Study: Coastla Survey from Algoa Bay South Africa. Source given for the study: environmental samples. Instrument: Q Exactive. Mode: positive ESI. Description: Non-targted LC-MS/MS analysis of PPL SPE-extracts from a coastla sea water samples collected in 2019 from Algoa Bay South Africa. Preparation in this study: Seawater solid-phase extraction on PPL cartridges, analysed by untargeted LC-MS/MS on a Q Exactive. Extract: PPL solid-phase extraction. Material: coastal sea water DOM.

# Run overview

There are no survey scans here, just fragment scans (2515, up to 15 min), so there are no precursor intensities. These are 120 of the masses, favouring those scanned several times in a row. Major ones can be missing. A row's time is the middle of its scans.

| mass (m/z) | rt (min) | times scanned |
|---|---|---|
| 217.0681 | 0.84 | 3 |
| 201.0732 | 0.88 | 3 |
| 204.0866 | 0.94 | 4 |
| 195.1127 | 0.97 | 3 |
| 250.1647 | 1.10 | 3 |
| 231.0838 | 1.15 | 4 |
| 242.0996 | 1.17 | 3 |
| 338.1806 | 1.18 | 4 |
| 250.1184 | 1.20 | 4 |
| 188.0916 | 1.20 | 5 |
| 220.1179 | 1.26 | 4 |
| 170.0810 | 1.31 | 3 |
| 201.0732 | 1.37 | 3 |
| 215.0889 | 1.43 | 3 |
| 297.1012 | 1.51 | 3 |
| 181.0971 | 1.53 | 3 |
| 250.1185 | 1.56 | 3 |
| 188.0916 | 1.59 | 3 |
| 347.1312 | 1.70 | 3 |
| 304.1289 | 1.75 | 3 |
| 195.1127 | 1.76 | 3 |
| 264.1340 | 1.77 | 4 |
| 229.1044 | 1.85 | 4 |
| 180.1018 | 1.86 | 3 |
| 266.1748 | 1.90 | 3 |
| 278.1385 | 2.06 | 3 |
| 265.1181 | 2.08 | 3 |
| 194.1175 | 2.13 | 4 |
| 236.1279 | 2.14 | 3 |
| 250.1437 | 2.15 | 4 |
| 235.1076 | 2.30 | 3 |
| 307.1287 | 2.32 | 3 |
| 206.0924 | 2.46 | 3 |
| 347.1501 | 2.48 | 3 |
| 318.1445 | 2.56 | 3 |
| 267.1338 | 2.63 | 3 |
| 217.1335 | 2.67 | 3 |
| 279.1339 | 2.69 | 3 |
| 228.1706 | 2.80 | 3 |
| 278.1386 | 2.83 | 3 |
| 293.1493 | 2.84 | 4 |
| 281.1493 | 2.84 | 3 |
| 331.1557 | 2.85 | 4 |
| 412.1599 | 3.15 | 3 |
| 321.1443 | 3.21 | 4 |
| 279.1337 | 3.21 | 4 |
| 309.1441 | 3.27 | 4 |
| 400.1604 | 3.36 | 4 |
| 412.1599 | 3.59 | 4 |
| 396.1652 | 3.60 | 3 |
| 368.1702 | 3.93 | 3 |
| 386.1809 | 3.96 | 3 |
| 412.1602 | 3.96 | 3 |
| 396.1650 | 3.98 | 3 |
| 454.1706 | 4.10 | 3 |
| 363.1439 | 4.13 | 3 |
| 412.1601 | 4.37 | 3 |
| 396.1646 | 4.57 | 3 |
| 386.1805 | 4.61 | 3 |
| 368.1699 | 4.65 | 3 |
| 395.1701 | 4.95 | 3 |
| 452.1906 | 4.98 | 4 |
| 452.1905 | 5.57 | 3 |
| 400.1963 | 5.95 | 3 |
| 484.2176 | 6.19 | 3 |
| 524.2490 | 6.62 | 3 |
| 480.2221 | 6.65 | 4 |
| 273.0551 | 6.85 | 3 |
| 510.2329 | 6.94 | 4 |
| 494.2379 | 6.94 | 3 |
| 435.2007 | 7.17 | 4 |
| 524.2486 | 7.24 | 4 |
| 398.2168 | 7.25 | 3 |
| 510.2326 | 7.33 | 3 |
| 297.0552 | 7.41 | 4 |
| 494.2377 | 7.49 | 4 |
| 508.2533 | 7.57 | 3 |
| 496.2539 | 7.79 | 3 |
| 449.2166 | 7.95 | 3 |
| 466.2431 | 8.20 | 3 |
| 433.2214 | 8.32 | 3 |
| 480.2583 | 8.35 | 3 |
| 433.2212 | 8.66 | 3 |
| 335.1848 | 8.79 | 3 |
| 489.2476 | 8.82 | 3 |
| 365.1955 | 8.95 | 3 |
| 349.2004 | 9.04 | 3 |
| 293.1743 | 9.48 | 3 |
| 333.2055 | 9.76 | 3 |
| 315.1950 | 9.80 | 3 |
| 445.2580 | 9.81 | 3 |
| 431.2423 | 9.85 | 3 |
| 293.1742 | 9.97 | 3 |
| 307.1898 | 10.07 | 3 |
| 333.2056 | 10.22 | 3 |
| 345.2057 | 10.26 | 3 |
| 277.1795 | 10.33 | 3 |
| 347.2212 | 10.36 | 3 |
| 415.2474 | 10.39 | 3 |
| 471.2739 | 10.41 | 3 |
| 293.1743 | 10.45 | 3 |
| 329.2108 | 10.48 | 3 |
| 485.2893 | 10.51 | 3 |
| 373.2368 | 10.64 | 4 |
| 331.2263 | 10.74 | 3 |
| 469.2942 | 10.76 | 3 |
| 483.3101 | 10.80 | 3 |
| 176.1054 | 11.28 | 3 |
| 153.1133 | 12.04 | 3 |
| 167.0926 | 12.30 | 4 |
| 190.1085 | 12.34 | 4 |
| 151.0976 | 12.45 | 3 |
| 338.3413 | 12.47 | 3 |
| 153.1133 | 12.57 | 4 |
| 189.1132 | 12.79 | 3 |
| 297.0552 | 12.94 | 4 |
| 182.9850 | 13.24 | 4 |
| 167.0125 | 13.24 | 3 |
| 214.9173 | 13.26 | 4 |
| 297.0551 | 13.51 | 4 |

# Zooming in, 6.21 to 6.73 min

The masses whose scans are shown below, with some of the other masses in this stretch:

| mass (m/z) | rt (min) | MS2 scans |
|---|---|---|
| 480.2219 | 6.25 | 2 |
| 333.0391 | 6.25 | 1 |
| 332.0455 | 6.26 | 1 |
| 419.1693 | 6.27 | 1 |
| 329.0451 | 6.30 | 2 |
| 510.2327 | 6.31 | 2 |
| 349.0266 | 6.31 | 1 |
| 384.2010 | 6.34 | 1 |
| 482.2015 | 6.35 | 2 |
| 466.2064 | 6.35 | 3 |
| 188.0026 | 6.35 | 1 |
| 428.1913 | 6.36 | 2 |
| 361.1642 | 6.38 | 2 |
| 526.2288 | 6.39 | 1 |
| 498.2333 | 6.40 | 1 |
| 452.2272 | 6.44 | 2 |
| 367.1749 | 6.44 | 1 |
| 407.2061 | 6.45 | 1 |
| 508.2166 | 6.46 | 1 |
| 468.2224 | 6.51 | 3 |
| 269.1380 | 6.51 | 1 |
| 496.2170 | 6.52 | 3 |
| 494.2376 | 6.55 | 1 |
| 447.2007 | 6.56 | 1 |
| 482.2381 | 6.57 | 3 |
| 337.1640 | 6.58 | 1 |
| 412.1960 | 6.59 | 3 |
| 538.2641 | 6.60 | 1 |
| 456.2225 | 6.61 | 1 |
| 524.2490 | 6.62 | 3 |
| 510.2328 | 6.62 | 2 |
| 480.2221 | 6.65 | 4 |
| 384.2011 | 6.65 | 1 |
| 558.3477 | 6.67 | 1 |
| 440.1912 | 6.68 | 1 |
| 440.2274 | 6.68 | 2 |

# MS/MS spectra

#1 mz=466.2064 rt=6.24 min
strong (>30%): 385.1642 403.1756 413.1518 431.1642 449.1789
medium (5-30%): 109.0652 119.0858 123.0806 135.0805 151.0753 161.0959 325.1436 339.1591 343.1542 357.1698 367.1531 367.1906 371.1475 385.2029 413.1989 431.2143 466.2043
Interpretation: Likely formula C23H28O9 ([M+NH4]+, ion C23H32NO9+).
Assigned peaks:
- m/z 466.2043 C23H32NO9+ precursor
- m/z 403.1756 C22H27O7+ loss of CH5NO2
- m/z 385.1642 C22H25O6+
- m/z 357.1698 C21H25O5+ loss of C2H7NO4
- m/z 343.1542 C20H23O5+ loss of C3H9NO4
- m/z 339.1591 C21H23O4+
- m/z 325.1436 C20H21O4+
- m/z 151.0753 C9H11O2+
- m/z 119.0858 C9H11+
- m/z 109.0652 C7H9O+

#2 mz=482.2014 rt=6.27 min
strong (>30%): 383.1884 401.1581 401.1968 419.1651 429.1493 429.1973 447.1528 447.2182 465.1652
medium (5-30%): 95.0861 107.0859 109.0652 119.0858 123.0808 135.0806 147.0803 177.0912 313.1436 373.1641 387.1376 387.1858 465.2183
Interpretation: Tentative composition C23H32NO10+. This scan alone may not settle the call.

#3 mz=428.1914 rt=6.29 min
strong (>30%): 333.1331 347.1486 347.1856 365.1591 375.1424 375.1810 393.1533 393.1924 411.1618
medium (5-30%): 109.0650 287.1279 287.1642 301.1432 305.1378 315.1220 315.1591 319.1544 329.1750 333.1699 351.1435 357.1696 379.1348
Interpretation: Likely formula C20H26O9 ([M+NH4]+, ion C20H30NO9+).
Assigned peaks:
- m/z 365.1591 C19H25O7+ loss of CH5NO2
- m/z 351.1435 C18H23O7+ loss of C2H7NO2
- m/z 347.1486 C19H23O6+
- m/z 333.1699 C19H25O5+ loss of CH5NO4
- m/z 333.1331 C18H21O6+
- m/z 319.1544 C18H23O5+ loss of C2H7NO4
- m/z 315.1591 C19H23O4+
- m/z 305.1378 C17H21O5+ loss of C3H9NO4
- m/z 301.1432 C18H21O4+
- m/z 287.1642 C18H23O3+ loss of C2H7NO6
- m/z 287.1279 C17H19O4+
- m/z 109.0650 C7H9O+

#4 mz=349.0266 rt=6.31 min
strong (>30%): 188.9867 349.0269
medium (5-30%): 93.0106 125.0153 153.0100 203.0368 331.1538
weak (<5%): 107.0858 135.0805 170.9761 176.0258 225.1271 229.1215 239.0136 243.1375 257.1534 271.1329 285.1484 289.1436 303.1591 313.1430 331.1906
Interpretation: Likely formula C14H15Cl3N2O2 ([M+H]+, ion C14H16Cl3N2O2+).
Assigned peaks:
- m/z 349.0269 C14H16Cl3N2O2+ precursor
- m/z 239.0136 C11H9Cl2N2+ loss of C3H7ClO2
- m/z 203.0368 C11H8ClN2+
- m/z 188.9867 C8H7Cl2O+ loss of C6H9ClN2O
- m/z 176.0258 C10H7ClN+ loss of C4H9Cl2NO2
- m/z 170.9761 C8H5Cl2+ loss of C6H11ClN2O2
- m/z 153.0100 C8H6ClO+ loss of C6H10Cl2N2O
- m/z 125.0153 C7H6Cl+
- m/z 107.0858 C8H11+
- m/z 93.0106 C3H6ClO+

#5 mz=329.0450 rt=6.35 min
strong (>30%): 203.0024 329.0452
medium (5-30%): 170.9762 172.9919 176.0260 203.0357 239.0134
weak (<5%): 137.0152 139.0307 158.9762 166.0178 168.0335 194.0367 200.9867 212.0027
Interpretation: Likely formula C14H14Cl2N2O3 ([M+H]+, ion C14H15Cl2N2O3+). Likely class: Benzene and substituted derivatives.
Assigned peaks:
- m/z 329.0452 C14H15Cl2N2O3+ precursor
- m/z 239.0134 C11H9Cl2N2+ loss of C3H6O3
- m/z 212.0027 C10H8Cl2N+ loss of C4H7NO3
- m/z 203.0024 C9H9Cl2O+ loss of C5H6N2O2
- m/z 200.9867 C9H7Cl2O+ loss of C5H8N2O2
- m/z 176.0260 C10H7ClN+ loss of C4H8ClNO3
- m/z 172.9919 C8H7Cl2+ loss of C6H8N2O3
- m/z 170.9762 C8H5Cl2+ loss of C6H10N2O3
- m/z 158.9762 C7H5Cl2+ loss of C7H10N2O3
- m/z 139.0307 C8H8Cl+ loss of C6H7ClN2O3
- m/z 137.0152 C8H6Cl+ loss of C6H9ClN2O3
Chance of each structure for C14H14Cl2N2O3 [M+H]+:
- 15% COCC(=O)OC(Cn1ccnc1)c1ccc(Cl)cc1Cl (in silico)
- 5% COC(=O)COC(Cn1ccnc1)c1ccc(Cl)cc1Cl (in silico)
- 80% none of these

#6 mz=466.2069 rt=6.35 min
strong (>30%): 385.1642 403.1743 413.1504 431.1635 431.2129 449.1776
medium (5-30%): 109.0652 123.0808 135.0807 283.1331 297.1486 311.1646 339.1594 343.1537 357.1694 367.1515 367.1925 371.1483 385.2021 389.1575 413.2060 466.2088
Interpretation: Ion formula C23H32NO9+; adduct and structure open.
Assigned peaks:
- m/z 466.2088 C23H32NO9+ precursor
- m/z 413.2060 C20H31NO8+•
- m/z 385.1642 C22H25O6+
- m/z 371.1483 C21H23O6+
- m/z 357.1694 C21H25O5+ loss of C2H7NO4
- m/z 343.1537 C20H23O5+ loss of C3H9NO4
- m/z 339.1594 C21H23O4+
- m/z 311.1646 C20H23O3+ loss of C3H9NO6
- m/z 297.1486 C19H21O3+ loss of C4H11NO6
- m/z 283.1331 C18H19O3+ loss of C5H13NO6
- m/z 109.0652 C7H9O+

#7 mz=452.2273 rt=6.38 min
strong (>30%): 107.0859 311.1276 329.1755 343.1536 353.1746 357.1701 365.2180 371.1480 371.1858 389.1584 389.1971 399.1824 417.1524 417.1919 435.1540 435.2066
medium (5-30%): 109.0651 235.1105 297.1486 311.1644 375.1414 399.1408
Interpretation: Likely formula C23H30O8 ([M+NH4]+, ion C23H34NO8+).
Assigned peaks:
- m/z 417.1919 C23H29O7+ loss of H2O + NH3
- m/z 399.1824 C23H27O6+ loss of 2 H2O + NH3
- m/z 389.1971 C22H29O6+ loss of CH5NO2
- m/z 371.1858 C22H27O5+
- m/z 357.1701 C21H25O5+
- m/z 353.1746 C22H25O4+
- m/z 343.1536 C20H23O5+
- m/z 329.1755 C20H25O4+ loss of C3H9NO4
- m/z 311.1644 C20H23O3+
- m/z 109.0651 C7H9O+
- m/z 107.0859 C8H11+

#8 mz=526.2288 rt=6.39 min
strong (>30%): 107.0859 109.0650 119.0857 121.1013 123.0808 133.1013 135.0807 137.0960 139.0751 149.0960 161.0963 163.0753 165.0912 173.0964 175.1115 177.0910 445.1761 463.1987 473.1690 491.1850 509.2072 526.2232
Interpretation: Tentative composition C25H36NO11+. This ion alone may not settle the call.
Assigned peaks:
- m/z 526.2232 C25H36NO11+ precursor
- m/z 463.1987 C24H31O9+ loss of CH5NO2
- m/z 177.0910 C11H13O2+
- m/z 175.1115 C12H15O+
- m/z 165.0912 C10H13O2+
- m/z 163.0753 C10H11O2+
- m/z 139.0751 C8H11O2+
- m/z 137.0960 C9H13O+
- m/z 119.0857 C9H11+
- m/z 109.0650 C7H9O+
- m/z 107.0859 C8H11+

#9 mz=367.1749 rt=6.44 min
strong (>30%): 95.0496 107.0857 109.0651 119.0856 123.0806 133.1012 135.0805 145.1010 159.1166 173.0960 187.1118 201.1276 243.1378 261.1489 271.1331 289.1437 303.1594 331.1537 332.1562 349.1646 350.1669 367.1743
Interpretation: Likely formula C19H26O7 ([M+H]+, ion C19H27O7+).
Assigned peaks:
- m/z 367.1743 C19H27O7+ precursor
- m/z 349.1646 C19H25O6+ loss of H2O
- m/z 331.1537 C19H23O5+ loss of 2 H2O
- m/z 303.1594 C18H23O4+ loss of CH2O2 + H2O
- m/z 289.1437 C17H21O4+ loss of C2H6O3
- m/z 271.1331 C17H19O3+
- m/z 261.1489 C16H21O3+ loss of C3H6O4
- m/z 243.1378 C16H19O2+ loss of C3H8O5
- m/z 201.1276 C14H17O+ loss of C5H10O6
- m/z 119.0856 C9H11+
- m/z 109.0651 C7H9O+
- m/z 107.0857 C8H11+
- m/z 95.0496 C6H7O+

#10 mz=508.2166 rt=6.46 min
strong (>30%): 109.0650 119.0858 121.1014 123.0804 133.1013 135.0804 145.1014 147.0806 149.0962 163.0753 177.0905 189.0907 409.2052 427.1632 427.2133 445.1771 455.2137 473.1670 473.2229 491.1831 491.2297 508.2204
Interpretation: Ion formula C25H34NO10+; adduct and structure open.
Assigned peaks:
- m/z 508.2204 C25H34NO10+ precursor
- m/z 427.1632 C23H25NO7+•
- m/z 189.0907 C12H13O2+
- m/z 177.0905 C11H13O2+
- m/z 163.0753 C10H11O2+
- m/z 147.0806 C10H11O+
- m/z 119.0858 C9H11+
- m/z 109.0650 C7H9O+

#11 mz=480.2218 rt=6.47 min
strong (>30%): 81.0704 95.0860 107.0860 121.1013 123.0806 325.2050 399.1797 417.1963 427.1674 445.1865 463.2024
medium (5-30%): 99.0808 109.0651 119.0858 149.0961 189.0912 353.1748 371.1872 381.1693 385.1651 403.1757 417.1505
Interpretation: Ion formula C24H34NO9+; adduct and structure open.
Assigned peaks:
- m/z 445.1865 C24H29O8+ loss of H2O + NH3
- m/z 403.1757 C22H27O7+ loss of C2H7NO2
- m/z 399.1797 C23H27O6+
- m/z 385.1651 C22H25O6+
- m/z 381.1693 C23H25O5+
- m/z 371.1872 C22H27O5+ loss of C2H7NO4
- m/z 353.1748 C22H25O4+
- m/z 325.2050 C21H27NO2+•
- m/z 189.0912 C12H13O2+
- m/z 119.0858 C9H11+
- m/z 109.0651 C7H9O+
- m/z 107.0860 C8H11+
- m/z 99.0808 C6H11O+
- m/z 95.0860 C7H11+
- m/z 81.0704 C6H9+

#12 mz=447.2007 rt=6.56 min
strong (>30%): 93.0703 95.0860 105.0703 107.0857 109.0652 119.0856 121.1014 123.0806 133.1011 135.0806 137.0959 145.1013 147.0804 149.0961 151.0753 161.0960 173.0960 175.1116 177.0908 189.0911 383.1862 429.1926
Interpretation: Likely formula C24H30O8 ([M+H]+, ion C24H31O8+).
Assigned peaks:
- m/z 429.1926 C24H29O7+ loss of H2O
- m/z 383.1862 C23H27O5+ loss of CH2O2 + H2O
- m/z 189.0911 C12H13O2+
- m/z 177.0908 C11H13O2+
- m/z 175.1116 C12H15O+
- m/z 151.0753 C9H11O2+
- m/z 147.0804 C10H11O+
- m/z 137.0959 C9H13O+
- m/z 119.0856 C9H11+
- m/z 109.0652 C7H9O+
- m/z 107.0857 C8H11+
- m/z 105.0703 C8H9+
- m/z 95.0860 C7H11+
- m/z 93.0703 C7H9+

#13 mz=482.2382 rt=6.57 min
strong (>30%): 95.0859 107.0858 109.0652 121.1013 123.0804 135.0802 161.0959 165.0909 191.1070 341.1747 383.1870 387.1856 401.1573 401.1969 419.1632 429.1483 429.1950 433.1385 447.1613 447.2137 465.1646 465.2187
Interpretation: Likely formula C24H32O9 ([M+NH4]+, ion C24H36NO9+).
Assigned peaks:
- m/z 401.1969 C23H29O6+
- m/z 383.1870 C23H27O5+
- m/z 341.1747 C21H25O4+
- m/z 191.1070 C12H15O2+
- m/z 165.0909 C10H13O2+
- m/z 109.0652 C7H9O+
- m/z 107.0858 C8H11+
- m/z 95.0859 C7H11+

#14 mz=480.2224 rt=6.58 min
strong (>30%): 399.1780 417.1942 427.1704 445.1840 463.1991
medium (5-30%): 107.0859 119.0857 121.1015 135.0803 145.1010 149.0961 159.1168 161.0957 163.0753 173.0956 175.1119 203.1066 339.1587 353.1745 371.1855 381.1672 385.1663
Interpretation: Likely formula C24H30O9 ([M+NH4]+, ion C24H34NO9+).
Assigned peaks:
- m/z 463.1991 C24H31O9+ loss of NH3
- m/z 385.1663 C22H25O6+
- m/z 371.1855 C22H27O5+ loss of C2H7NO4
- m/z 353.1745 C22H25O4+
- m/z 339.1587 C21H23O4+
- m/z 203.1066 C13H15O2+
- m/z 175.1119 C12H15O+
- m/z 163.0753 C10H11O2+
- m/z 119.0857 C9H11+
- m/z 107.0859 C8H11+

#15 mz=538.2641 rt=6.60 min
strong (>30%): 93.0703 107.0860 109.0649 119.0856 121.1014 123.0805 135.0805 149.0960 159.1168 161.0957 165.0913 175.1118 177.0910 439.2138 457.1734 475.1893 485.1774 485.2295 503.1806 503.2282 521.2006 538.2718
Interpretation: Likely formula C27H36O10 ([M+NH4]+, ion C27H40NO10+).
Assigned peaks:
- m/z 538.2718 C27H40NO10+ precursor
- m/z 503.2282 C27H35O9+ loss of H2O + NH3
- m/z 439.2138 C26H31O6+
- m/z 177.0910 C11H13O2+
- m/z 175.1118 C12H15O+
- m/z 165.0913 C10H13O2+
- m/z 119.0856 C9H11+
- m/z 109.0649 C7H9O+
- m/z 107.0860 C8H11+
- m/z 93.0703 C7H9+

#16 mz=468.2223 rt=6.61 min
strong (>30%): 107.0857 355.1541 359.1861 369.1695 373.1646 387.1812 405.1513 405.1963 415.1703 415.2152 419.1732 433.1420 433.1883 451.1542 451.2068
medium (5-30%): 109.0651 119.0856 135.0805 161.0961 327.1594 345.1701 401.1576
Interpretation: Likely formula C23H30O9 ([M+NH4]+, ion C23H34NO9+).
Assigned peaks:
- m/z 433.1883 C23H29O8+ loss of H2O + NH3
- m/z 387.1812 C22H27O6+
- m/z 373.1646 C21H25O6+
- m/z 369.1695 C22H25O5+
- m/z 359.1861 C21H27O5+ loss of C2H7NO4
- m/z 355.1541 C21H23O5+
- m/z 345.1701 C20H25O5+ loss of C3H9NO4
- m/z 327.1594 C20H23O4+
- m/z 119.0856 C9H11+
- m/z 109.0651 C7H9O+
- m/z 107.0857 C8H11+

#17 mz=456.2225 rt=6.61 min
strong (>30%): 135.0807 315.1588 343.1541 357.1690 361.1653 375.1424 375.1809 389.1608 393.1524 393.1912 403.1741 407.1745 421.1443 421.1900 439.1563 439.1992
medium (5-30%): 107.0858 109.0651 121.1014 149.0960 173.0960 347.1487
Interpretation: Likely formula C22H30O9 ([M+NH4]+, ion C22H34NO9+).
Assigned peaks:
- m/z 393.1912 C21H29O7+ loss of CH5NO2
- m/z 389.1608 C21H25O7+
- m/z 375.1809 C21H27O6+
- m/z 361.1653 C20H25O6+
- m/z 347.1487 C19H23O6+
- m/z 343.1541 C20H23O5+
- m/z 315.1588 C19H23O4+
- m/z 109.0651 C7H9O+
- m/z 107.0858 C8H11+

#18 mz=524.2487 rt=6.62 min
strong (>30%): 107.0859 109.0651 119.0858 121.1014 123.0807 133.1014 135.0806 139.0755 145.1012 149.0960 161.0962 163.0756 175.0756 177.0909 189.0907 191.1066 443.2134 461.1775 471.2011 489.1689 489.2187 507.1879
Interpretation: Ion formula C26H38NO10+; adduct and structure open.
Assigned peaks:
- m/z 471.2011 C26H31O8+ loss of 2 H2O + NH3
- m/z 191.1066 C12H15O2+
- m/z 189.0907 C12H13O2+
- m/z 177.0909 C11H13O2+
- m/z 175.0756 C11H11O2+
- m/z 163.0756 C10H11O2+
- m/z 139.0755 C8H11O2+
- m/z 119.0858 C9H11+
- m/z 109.0651 C7H9O+
- m/z 107.0859 C8H11+

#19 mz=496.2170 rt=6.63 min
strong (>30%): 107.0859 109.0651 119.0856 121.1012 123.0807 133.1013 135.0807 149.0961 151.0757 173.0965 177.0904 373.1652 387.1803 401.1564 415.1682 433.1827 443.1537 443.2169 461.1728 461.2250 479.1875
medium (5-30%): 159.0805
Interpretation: Ion formula C24H34NO10+; adduct and structure open.
Assigned peaks:
- m/z 443.2169 C21H33NO9+•
- m/z 387.1803 C22H27O6+ loss of C2H7NO4
- m/z 373.1652 C21H25O6+ loss of C3H9NO4
- m/z 177.0904 C11H13O2+
- m/z 159.0805 C11H11O+
- m/z 151.0757 C9H11O2+
- m/z 119.0856 C9H11+
- m/z 109.0651 C7H9O+
- m/z 107.0859 C8H11+

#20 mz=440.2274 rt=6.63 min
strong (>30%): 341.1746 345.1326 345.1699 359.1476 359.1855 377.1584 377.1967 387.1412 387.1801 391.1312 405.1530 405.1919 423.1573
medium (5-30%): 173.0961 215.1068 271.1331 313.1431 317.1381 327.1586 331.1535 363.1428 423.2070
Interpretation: Likely formula C22H30O8 ([M+NH4]+, ion C22H34NO8+).
Assigned peaks:
- m/z 405.1919 C22H29O7+ loss of H2O + NH3
- m/z 387.1801 C22H27O6+ loss of 2 H2O + NH3
- m/z 377.1967 C21H29O6+ loss of CH5NO2
- m/z 359.1855 C21H27O5+
- m/z 345.1699 C20H25O5+
- m/z 341.1746 C21H25O4+
- m/z 331.1535 C19H23O5+
- m/z 327.1586 C20H23O4+
- m/z 313.1431 C19H21O4+
- m/z 215.1068 C14H15O2+

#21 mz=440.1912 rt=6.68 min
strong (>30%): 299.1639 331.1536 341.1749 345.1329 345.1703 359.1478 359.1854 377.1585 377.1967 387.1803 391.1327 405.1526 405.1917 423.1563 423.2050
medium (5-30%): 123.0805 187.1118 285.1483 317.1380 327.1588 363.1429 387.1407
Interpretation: Likely formula C21H26O9 ([M+NH4]+, ion C21H30NO9+).

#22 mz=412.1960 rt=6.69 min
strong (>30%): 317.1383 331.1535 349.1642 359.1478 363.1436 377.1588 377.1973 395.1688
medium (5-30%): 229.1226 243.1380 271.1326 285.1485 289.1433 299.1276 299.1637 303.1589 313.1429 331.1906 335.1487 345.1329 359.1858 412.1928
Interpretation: Likely formula C20H26O8 ([M+NH4]+, ion C20H30NO8+).
Assigned peaks:
- m/z 412.1928 C20H30NO8+ precursor
- m/z 363.1436 C19H23O7+
- m/z 349.1642 C19H25O6+ loss of CH5NO2
- m/z 345.1329 C19H21O6+
- m/z 335.1487 C18H23O6+ loss of C2H7NO2
- m/z 331.1535 C19H23O5+
- m/z 317.1383 C18H21O5+
- m/z 313.1429 C19H21O4+
- m/z 303.1589 C18H23O4+ loss of C2H7NO4
- m/z 299.1637 C19H23O3+
- m/z 299.1276 C18H19O4+
- m/z 289.1433 C17H21O4+ loss of C3H9NO4
- m/z 285.1485 C18H21O3+
- m/z 271.1326 C17H19O3+
- m/z 243.1380 C16H19O2+ loss of C4H11NO6
- m/z 229.1226 C15H17O2+ loss of C5H13NO6

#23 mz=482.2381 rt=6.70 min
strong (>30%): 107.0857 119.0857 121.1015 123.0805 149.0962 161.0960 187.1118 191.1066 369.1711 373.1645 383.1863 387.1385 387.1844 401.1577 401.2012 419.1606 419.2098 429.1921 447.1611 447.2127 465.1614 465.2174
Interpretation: Likely formula C24H32O9 ([M+NH4]+, ion C24H36NO9+).
Assigned peaks:
- m/z 429.1921 C24H29O7+ loss of 2 H2O + NH3
- m/z 383.1863 C23H27O5+
- m/z 373.1645 C21H25O6+
- m/z 369.1711 C22H25O5+
- m/z 191.1066 C12H15O2+
- m/z 119.0857 C9H11+
- m/z 107.0857 C8H11+

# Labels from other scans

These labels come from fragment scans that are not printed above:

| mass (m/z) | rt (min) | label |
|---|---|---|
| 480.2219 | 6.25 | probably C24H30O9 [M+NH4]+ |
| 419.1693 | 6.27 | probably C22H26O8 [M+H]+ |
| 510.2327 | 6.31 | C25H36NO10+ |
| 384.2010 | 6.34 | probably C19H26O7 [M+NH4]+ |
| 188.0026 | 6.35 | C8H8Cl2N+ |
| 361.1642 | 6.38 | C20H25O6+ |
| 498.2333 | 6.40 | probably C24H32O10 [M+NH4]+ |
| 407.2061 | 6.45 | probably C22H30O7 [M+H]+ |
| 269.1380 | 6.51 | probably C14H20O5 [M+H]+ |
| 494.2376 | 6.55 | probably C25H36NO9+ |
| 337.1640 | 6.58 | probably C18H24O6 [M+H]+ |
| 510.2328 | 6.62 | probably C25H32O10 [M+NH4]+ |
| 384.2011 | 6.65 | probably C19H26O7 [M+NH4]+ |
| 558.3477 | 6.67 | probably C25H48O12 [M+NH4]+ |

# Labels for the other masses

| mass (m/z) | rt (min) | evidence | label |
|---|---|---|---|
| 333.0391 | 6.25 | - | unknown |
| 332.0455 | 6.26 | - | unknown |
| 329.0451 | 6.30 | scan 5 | probably C14H14Cl2N2O3 [M+H]+ |
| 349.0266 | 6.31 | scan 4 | probably C14H15Cl3N2O2 [M+H]+ |
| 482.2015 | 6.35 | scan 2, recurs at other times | tentatively C23H32NO10+ (perhaps background, or a peak's tail) |
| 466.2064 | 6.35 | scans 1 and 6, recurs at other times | probably C23H28O9 [M+NH4]+ (perhaps background, or a peak's tail) |
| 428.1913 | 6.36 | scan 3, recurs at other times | probably C20H26O9 [M+NH4]+ (perhaps background, or a peak's tail) |
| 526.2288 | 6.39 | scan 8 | tentatively C25H36NO11+ |
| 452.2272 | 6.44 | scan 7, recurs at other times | probably C23H30O8 [M+NH4]+ (perhaps background, or a peak's tail) |
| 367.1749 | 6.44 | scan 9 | probably C19H26O7 [M+H]+ |
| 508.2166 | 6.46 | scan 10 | C25H34NO10+ |
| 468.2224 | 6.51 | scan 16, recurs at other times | probably C23H30O9 [M+NH4]+ (perhaps background, or a peak's tail) |
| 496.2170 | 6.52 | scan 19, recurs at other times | C24H34NO10+ (perhaps background, or a peak's tail) |
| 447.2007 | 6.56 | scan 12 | probably C24H30O8 [M+H]+ |
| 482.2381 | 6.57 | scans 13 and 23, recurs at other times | probably C24H32O9 [M+NH4]+ (perhaps background, or a peak's tail) |
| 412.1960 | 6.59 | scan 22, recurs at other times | probably C20H26O8 [M+NH4]+ (perhaps background, or a peak's tail) |
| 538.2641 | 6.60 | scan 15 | probably C27H36O10 [M+NH4]+ |
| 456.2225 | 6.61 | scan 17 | probably C22H30O9 [M+NH4]+ |
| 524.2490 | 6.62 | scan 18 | C26H38NO10+ |
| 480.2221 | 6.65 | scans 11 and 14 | probably C24H30O9 [M+NH4]+ |
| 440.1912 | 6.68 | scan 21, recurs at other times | probably C21H26O9 [M+NH4]+ (perhaps background, or a peak's tail) |
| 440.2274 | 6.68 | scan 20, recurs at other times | probably C22H30O8 [M+NH4]+ (perhaps background, or a peak's tail) |